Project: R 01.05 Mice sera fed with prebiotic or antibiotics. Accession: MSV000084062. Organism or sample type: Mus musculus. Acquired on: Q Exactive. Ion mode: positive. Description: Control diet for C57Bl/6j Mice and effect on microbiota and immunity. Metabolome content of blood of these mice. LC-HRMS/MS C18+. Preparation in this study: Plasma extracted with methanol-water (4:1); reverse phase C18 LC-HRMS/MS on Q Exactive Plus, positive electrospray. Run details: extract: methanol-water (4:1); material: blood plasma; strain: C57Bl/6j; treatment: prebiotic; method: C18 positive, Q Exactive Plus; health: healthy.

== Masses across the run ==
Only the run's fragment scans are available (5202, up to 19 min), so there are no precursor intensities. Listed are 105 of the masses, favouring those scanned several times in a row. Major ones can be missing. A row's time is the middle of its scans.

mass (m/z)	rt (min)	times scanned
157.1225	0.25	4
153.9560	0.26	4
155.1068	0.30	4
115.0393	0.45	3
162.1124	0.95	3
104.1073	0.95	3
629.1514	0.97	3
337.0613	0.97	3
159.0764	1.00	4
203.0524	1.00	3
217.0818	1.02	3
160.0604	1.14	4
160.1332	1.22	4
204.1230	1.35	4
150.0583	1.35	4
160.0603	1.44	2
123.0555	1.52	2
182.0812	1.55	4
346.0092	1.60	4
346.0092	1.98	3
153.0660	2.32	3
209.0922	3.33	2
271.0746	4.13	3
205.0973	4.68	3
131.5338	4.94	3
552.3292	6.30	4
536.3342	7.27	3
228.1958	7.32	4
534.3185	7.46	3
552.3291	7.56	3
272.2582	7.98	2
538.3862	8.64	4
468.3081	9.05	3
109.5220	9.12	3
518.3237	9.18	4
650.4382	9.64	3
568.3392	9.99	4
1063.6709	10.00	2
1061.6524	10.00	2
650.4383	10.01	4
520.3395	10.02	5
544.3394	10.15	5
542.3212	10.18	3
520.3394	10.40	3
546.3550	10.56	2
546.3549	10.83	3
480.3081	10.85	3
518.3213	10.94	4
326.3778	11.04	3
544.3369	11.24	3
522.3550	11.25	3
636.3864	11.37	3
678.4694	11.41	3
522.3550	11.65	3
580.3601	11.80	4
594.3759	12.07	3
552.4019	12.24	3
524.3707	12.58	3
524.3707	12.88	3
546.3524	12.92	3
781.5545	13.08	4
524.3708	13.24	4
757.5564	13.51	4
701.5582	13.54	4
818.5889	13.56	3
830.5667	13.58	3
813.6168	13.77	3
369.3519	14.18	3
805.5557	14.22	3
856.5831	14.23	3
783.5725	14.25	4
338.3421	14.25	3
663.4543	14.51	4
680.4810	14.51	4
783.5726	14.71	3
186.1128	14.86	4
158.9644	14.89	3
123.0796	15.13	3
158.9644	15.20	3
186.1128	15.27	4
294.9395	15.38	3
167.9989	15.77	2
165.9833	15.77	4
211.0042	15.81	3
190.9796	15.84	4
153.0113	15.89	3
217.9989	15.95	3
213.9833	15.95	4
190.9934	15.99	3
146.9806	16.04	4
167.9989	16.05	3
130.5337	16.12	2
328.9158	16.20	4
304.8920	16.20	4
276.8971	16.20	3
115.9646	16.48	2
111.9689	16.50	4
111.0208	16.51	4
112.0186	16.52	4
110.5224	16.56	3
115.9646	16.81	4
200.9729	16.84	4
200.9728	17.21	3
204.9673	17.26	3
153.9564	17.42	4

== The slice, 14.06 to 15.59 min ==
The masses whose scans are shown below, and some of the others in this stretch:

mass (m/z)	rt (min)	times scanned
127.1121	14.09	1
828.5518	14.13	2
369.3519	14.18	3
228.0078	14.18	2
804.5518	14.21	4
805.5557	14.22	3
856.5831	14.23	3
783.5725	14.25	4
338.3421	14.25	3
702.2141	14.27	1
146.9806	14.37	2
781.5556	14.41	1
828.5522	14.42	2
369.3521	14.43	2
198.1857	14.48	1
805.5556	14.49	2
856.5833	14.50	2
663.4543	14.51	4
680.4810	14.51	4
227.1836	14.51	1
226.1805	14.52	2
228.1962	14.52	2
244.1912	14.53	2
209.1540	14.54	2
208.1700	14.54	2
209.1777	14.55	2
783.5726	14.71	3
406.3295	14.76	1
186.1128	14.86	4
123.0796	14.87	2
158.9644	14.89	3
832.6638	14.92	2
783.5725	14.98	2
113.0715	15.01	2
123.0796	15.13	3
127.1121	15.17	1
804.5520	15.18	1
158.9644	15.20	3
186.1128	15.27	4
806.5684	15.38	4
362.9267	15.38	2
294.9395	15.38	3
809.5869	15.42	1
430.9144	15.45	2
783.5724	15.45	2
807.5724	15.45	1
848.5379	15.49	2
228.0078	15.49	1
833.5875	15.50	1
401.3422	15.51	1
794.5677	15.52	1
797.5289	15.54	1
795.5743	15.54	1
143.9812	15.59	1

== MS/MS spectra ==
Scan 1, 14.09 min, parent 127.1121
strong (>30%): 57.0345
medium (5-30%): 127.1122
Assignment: Ion C8H15O+, likely [M+H]+ of C8H14O; structure open.
Peak assignments: m/z 57.0345 C3H5O+ (loss of C5H10); m/z 127.1122 C8H15O+ (precursor)
Ranked candidates for C8H14O [M+H]+: 2-ethyl-2-hexenal, CCCC=C(C=O)CC: 0.26; 2-methyl-3-prop-1-ynoxybutane, CC#COC(C)C(C)C: 0.03; not listed: 0.71

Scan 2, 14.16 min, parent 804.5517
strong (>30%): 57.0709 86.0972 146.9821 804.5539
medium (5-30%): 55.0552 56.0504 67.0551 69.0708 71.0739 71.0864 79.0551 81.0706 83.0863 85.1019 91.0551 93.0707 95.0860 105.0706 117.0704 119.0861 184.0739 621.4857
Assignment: Ion C44H80NNaO8P+, likely [M+Na]+ of C44H80NO8P; structure open. Likely class: Glycerophospholipids.
Peak assignments: m/z 55.0552 C4H7+; m/z 56.0504 C3H6N+; m/z 57.0709 C4H9+; m/z 67.0551 C5H7+; m/z 69.0708 C5H9+; m/z 71.0864 C5H11+; m/z 79.0551 C6H7+; m/z 81.0706 C6H9+; m/z 83.0863 C6H11+; m/z 85.1019 C6H13+; m/z 86.0972 C5H12N+; m/z 91.0551 C7H7+; m/z 93.0707 C7H9+; m/z 95.0860 C7H11+; m/z 105.0706 C8H9+; m/z 117.0704 C9H9+; m/z 119.0861 C9H11+; m/z 146.9821 C2H5NaO4P+; m/z 804.5539 C44H80NNaO8P+ (precursor)

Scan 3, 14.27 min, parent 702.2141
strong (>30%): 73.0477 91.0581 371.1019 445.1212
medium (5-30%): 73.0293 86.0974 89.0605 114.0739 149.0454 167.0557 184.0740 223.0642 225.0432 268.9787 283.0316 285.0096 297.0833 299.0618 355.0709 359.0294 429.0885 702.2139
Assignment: Likely siloxane background ion.

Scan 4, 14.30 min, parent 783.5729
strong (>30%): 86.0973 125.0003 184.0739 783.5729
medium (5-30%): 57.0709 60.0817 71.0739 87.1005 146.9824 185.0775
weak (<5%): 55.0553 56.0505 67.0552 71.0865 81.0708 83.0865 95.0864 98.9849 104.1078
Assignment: Fragments with one fitting formula: 86.0973 C5H12N+, 60.0817 C3H10N+, 57.0709 C4H9+.

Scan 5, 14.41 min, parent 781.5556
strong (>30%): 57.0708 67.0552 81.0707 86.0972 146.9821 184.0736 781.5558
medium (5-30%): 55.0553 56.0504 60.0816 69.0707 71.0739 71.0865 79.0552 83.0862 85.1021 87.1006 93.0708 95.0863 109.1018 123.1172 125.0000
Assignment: Probably PC 34:2, C42H80NO8P, as [M+Na]+. The selected precursor is its M+1 isotope peak.

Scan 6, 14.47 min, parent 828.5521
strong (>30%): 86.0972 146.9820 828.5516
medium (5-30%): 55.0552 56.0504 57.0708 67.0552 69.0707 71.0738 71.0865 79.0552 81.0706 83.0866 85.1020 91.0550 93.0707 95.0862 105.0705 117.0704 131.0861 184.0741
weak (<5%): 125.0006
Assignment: Probably PC 38:6, C46H80NO8P, as [M+Na]+.
Peak assignments: m/z 55.0552 C4H7+; m/z 56.0504 C3H6N+; m/z 57.0708 C4H9+; m/z 67.0552 C5H7+; m/z 69.0707 C5H9+; m/z 71.0865 C5H11+; m/z 79.0552 C6H7+; m/z 81.0706 C6H9+; m/z 83.0866 C6H11+; m/z 85.1020 C6H13+; m/z 86.0972 C5H12N+; m/z 91.0550 C7H7+; m/z 93.0707 C7H9+; m/z 95.0862 C7H11+; m/z 105.0705 C8H9+; m/z 117.0704 C9H9+; m/z 131.0861 C10H11+; m/z 146.9820 C2H5NaO4P+; m/z 828.5516 C46H80NNaO8P+ (precursor)

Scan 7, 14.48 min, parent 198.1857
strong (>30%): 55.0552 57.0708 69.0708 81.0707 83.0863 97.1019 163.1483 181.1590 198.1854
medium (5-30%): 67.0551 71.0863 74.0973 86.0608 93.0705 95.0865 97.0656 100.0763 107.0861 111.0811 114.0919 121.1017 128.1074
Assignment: [M+H]+ of C12H23NO, probably Azacyclotridecan-2-one, O=C1CCCCCCCCCCCN1.
Peak assignments: m/z 55.0552 C4H7+; m/z 57.0708 C4H9+; m/z 67.0551 C5H7+; m/z 69.0708 C5H9+; m/z 71.0863 C5H11+; m/z 74.0973 C4H12N+; m/z 81.0707 C6H9+; m/z 83.0863 C6H11+; m/z 86.0608 C4H8NO+; m/z 93.0705 C7H9+; m/z 95.0865 C7H11+; m/z 97.0656 C6H9O+; m/z 97.1019 C7H13+; m/z 100.0763 C5H10NO+ (loss of C7H14); m/z 107.0861 C8H11+; m/z 111.0811 C7H11O+ (loss of C5H13N); m/z 114.0919 C6H12NO+ (loss of C6H12); m/z 121.1017 C9H13+; m/z 128.1074 C7H14NO+ (loss of C5H10); m/z 163.1483 C12H19+ (loss of H2O + NH3); m/z 181.1590 C12H21O+ (loss of NH3); m/z 198.1854 C12H24NO+ (precursor)
Ranked candidates for C12H23NO [M+H]+: Azacyclotridecan-2-one, O=C1CCCCCCCCCCCN1: 0.74; not listed: 0.26

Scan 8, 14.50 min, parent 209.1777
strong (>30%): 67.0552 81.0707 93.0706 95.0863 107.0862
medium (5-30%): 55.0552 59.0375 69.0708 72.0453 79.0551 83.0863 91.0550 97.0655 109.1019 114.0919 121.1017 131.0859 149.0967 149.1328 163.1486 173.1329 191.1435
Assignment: Fragments with one fitting formula: 163.1486 C12H19+, 149.1328 C11H17+.

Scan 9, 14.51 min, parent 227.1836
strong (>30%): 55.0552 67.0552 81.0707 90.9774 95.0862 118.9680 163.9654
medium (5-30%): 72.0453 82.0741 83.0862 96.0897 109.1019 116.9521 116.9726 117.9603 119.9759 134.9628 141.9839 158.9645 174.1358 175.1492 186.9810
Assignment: Composition C13H24NO2+; not identified further. The selected precursor is its M+1 isotope peak.

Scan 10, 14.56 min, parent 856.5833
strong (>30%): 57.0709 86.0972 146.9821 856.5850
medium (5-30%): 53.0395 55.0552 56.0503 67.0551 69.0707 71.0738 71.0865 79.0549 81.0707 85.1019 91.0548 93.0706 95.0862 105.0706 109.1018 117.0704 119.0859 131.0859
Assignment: Probably PC 40:6, C48H84NO8P, as [M+Na]+.
Peak assignments: m/z 53.0395 C4H5+; m/z 55.0552 C4H7+; m/z 56.0503 C3H6N+; m/z 57.0709 C4H9+; m/z 67.0551 C5H7+; m/z 69.0707 C5H9+; m/z 71.0865 C5H11+; m/z 79.0549 C6H7+; m/z 81.0707 C6H9+; m/z 85.1019 C6H13+; m/z 86.0972 C5H12N+; m/z 91.0548 C7H7+; m/z 93.0706 C7H9+; m/z 95.0862 C7H11+; m/z 105.0706 C8H9+; m/z 109.1018 C8H13+; m/z 117.0704 C9H9+; m/z 119.0859 C9H11+; m/z 131.0859 C10H11+; m/z 146.9821 C2H5NaO4P+; m/z 856.5850 C48H84NNaO8P+ (precursor)

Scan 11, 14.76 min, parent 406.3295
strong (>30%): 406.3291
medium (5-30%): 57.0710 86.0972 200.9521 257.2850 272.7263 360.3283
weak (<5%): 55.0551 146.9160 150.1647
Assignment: Composition C23H45NNaO3+; not identified further. Another ion of the same compound would help confirm this.

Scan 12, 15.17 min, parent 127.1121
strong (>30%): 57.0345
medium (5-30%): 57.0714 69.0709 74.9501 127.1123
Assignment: Ion C8H15O+, likely [M+H]+ of C8H14O; structure open.
Peak assignments: m/z 57.0345 C3H5O+ (loss of C5H10); m/z 69.0709 C5H9+ (loss of C3H6O); m/z 127.1123 C8H15O+ (precursor)
Ranked candidates for C8H14O [M+H]+: 2-ethyl-2-hexenal, CCCC=C(C=O)CC: 0.31; not listed: 0.69

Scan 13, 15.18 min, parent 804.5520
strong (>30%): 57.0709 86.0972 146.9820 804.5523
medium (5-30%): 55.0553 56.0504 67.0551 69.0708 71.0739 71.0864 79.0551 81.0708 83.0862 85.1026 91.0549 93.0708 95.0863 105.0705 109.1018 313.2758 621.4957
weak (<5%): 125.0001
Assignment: Ion C44H80NNaO8P+, likely [M+Na]+ of C44H80NO8P; structure open.
Peak assignments: m/z 55.0553 C4H7+; m/z 56.0504 C3H6N+; m/z 57.0709 C4H9+; m/z 67.0551 C5H7+; m/z 69.0708 C5H9+; m/z 71.0864 C5H11+; m/z 79.0551 C6H7+; m/z 81.0708 C6H9+; m/z 83.0862 C6H11+; m/z 86.0972 C5H12N+; m/z 91.0549 C7H7+; m/z 93.0708 C7H9+; m/z 95.0863 C7H11+; m/z 105.0705 C8H9+; m/z 109.1018 C8H13+; m/z 146.9820 C2H5NaO4P+; m/z 313.2758 C19H37O3+; m/z 804.5523 C44H80NNaO8P+ (precursor)

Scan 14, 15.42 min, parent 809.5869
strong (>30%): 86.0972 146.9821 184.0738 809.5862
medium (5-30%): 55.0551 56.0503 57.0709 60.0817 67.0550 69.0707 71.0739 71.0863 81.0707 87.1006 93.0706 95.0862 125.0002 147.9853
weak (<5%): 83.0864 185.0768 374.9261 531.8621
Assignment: Fragments with one fitting formula: 95.0862 C7H11+, 93.0706 C7H9+, 86.0972 C5H12N+, 81.0707 C6H9+, 71.0863 C5H11+, 69.0707 C5H9+, 67.0550 C5H7+, 60.0817 C3H10N+, 57.0709 C4H9+, 56.0503 C3H6N+, 55.0551 C4H7+.

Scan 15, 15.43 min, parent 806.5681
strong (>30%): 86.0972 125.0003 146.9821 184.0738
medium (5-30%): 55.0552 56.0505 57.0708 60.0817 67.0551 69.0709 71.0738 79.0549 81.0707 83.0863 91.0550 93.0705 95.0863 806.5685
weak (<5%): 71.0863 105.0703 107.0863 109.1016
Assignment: Probably PC 38:6, C46H80NO8P, as [M+H]+.
Peak assignments: m/z 55.0552 C4H7+; m/z 56.0505 C3H6N+; m/z 57.0708 C4H9+; m/z 60.0817 C3H10N+; m/z 67.0551 C5H7+; m/z 69.0709 C5H9+; m/z 71.0863 C5H11+; m/z 79.0549 C6H7+; m/z 81.0707 C6H9+; m/z 83.0863 C6H11+; m/z 86.0972 C5H12N+; m/z 91.0550 C7H7+; m/z 93.0705 C7H9+; m/z 95.0863 C7H11+; m/z 105.0703 C8H9+; m/z 109.1016 C8H13+; m/z 125.0003 C2H6O4P+; m/z 184.0738 C5H15NO4P+; m/z 806.5685 C46H81NO8P+ (precursor)

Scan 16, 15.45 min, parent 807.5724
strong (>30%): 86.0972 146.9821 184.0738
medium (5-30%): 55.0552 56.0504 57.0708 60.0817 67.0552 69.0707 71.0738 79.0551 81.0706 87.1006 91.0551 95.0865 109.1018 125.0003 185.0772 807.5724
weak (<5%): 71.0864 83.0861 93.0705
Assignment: Probably PC 38:6, C46H80NO8P, as [M+H]+. The selected precursor is its M+1 isotope peak.

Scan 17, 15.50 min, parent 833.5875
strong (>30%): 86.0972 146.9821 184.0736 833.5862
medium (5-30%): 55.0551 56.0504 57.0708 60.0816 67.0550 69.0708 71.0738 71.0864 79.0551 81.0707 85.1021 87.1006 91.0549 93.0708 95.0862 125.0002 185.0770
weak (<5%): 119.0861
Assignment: A weak lead: PC 40:7, C48H82NO8P, [M+H]+. The selected precursor is its M+1 isotope peak.

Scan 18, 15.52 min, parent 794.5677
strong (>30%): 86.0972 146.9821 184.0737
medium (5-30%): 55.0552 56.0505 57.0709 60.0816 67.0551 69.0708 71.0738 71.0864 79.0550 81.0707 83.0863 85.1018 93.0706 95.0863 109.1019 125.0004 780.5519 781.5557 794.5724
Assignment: Ion C43H82NNaO8P+, likely [M+Na]+ of C43H82NO8P; structure open.
Peak assignments: m/z 55.0552 C4H7+; m/z 56.0505 C3H6N+; m/z 57.0709 C4H9+; m/z 60.0816 C3H10N+; m/z 67.0551 C5H7+; m/z 69.0708 C5H9+; m/z 71.0864 C5H11+; m/z 79.0550 C6H7+; m/z 81.0707 C6H9+; m/z 83.0863 C6H11+; m/z 85.1018 C6H13+; m/z 86.0972 C5H12N+; m/z 93.0706 C7H9+; m/z 95.0863 C7H11+; m/z 109.1019 C8H13+; m/z 146.9821 C2H5NaO4P+; m/z 780.5519 C42H80NNaO8P+ (loss of CH2); m/z 794.5724 C43H82NNaO8P+ (precursor)

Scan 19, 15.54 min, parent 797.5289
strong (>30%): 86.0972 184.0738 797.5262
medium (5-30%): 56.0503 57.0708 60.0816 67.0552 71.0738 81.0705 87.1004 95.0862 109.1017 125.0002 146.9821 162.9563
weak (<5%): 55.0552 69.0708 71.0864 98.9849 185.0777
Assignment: Fragments with one fitting formula: 109.1017 C8H13+, 95.0862 C7H11+, 86.0972 C5H12N+, 81.0705 C6H9+, 67.0552 C5H7+, 60.0816 C3H10N+, 57.0708 C4H9+, 56.0503 C3H6N+.

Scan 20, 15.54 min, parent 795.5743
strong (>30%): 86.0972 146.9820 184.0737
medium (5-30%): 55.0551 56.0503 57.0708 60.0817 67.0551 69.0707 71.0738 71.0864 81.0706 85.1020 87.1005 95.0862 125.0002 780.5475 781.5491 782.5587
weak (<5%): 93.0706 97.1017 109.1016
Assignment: Best ion formula, uncertain: C45H81NO8P+.

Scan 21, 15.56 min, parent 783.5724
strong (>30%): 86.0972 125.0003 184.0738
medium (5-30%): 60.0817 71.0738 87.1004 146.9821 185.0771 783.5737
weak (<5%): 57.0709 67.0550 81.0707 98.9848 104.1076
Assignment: Fragments with one fitting formula: 86.0972 C5H12N+, 60.0817 C3H10N+.

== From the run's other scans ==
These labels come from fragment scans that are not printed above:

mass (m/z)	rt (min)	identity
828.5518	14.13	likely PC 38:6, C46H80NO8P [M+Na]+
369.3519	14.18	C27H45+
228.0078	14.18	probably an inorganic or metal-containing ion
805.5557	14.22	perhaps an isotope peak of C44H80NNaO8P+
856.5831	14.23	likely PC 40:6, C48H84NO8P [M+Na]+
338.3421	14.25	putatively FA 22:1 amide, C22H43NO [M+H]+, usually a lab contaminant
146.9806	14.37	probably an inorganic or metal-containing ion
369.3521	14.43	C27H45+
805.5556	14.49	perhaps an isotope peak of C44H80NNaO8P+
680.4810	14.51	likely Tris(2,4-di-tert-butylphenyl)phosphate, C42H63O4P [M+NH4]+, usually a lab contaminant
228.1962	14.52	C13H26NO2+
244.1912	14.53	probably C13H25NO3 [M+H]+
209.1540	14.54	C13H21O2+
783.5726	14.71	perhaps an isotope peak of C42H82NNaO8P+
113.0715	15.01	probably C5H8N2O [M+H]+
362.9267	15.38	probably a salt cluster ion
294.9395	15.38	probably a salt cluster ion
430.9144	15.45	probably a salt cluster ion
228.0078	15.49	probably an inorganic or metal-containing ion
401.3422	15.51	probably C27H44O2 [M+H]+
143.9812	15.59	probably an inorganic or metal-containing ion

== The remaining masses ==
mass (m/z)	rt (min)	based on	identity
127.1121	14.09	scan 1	probably C8H14O [M+H]+
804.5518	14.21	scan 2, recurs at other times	probably C44H80NO8P [M+Na]+ (perhaps background, or a peak's tail)
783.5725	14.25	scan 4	unlabelled
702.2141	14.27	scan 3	probably a siloxane background ion
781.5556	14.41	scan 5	perhaps an isotope peak of C42H80NNaO8P+
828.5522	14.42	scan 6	likely PC 38:6, C46H80NO8P [M+Na]+
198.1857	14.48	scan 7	likely Azacyclotridecan-2-one, C12H23NO [M+H]+, usually a lab contaminant
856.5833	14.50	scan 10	likely PC 40:6, C48H84NO8P [M+Na]+
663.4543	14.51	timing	probably [M+H]+ of the molecule that gives 680.4810 (likely Tris(2,4-di-tert-butylphenyl)phosphate), usually a lab contaminant
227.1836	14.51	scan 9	perhaps an isotope peak of C13H24NO2+
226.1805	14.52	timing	probably [M+H-H2O]+ of the molecule that gives 244.1912 (C13H25NO3)
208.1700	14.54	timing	probably [M+H-2H2O]+ of the molecule that gives 244.1912 (C13H25NO3)
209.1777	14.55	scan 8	unlabelled
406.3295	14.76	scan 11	probably C23H45NNaO3+
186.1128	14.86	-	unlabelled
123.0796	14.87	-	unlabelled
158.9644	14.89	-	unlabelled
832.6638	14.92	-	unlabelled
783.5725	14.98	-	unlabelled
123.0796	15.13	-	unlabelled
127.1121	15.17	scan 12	probably C8H14O [M+H]+
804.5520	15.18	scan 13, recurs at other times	probably C44H80NO8P [M+Na]+ (perhaps background, or a peak's tail)
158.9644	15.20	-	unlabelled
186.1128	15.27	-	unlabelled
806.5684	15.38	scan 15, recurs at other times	likely PC 38:6, C46H80NO8P [M+H]+ (perhaps background, or a peak's tail)
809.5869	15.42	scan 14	unlabelled
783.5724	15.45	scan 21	unlabelled
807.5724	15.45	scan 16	perhaps an isotope peak of C46H81NO8P+
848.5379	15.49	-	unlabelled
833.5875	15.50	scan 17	perhaps an isotope peak of C48H83NO8P+
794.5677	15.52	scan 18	probably C43H82NO8P [M+Na]+
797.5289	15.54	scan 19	unlabelled
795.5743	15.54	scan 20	perhaps an isotope peak of C45H81NO8P+

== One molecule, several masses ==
- At 14.51 min, 2 masses probably come from one molecule, likely Tris(2,4-di-tert-butylphenyl)phosphate (C42H63O4P), usually a lab contaminant: 680.4810 [M+NH4]+ and 663.4543 [M+H]+.
- At 14.53 min, 3 masses probably come from one molecule, C13H25NO3: 244.1912 [M+H]+, 226.1805 [M+H-H2O]+ and 208.1700 [M+H-2H2O]+.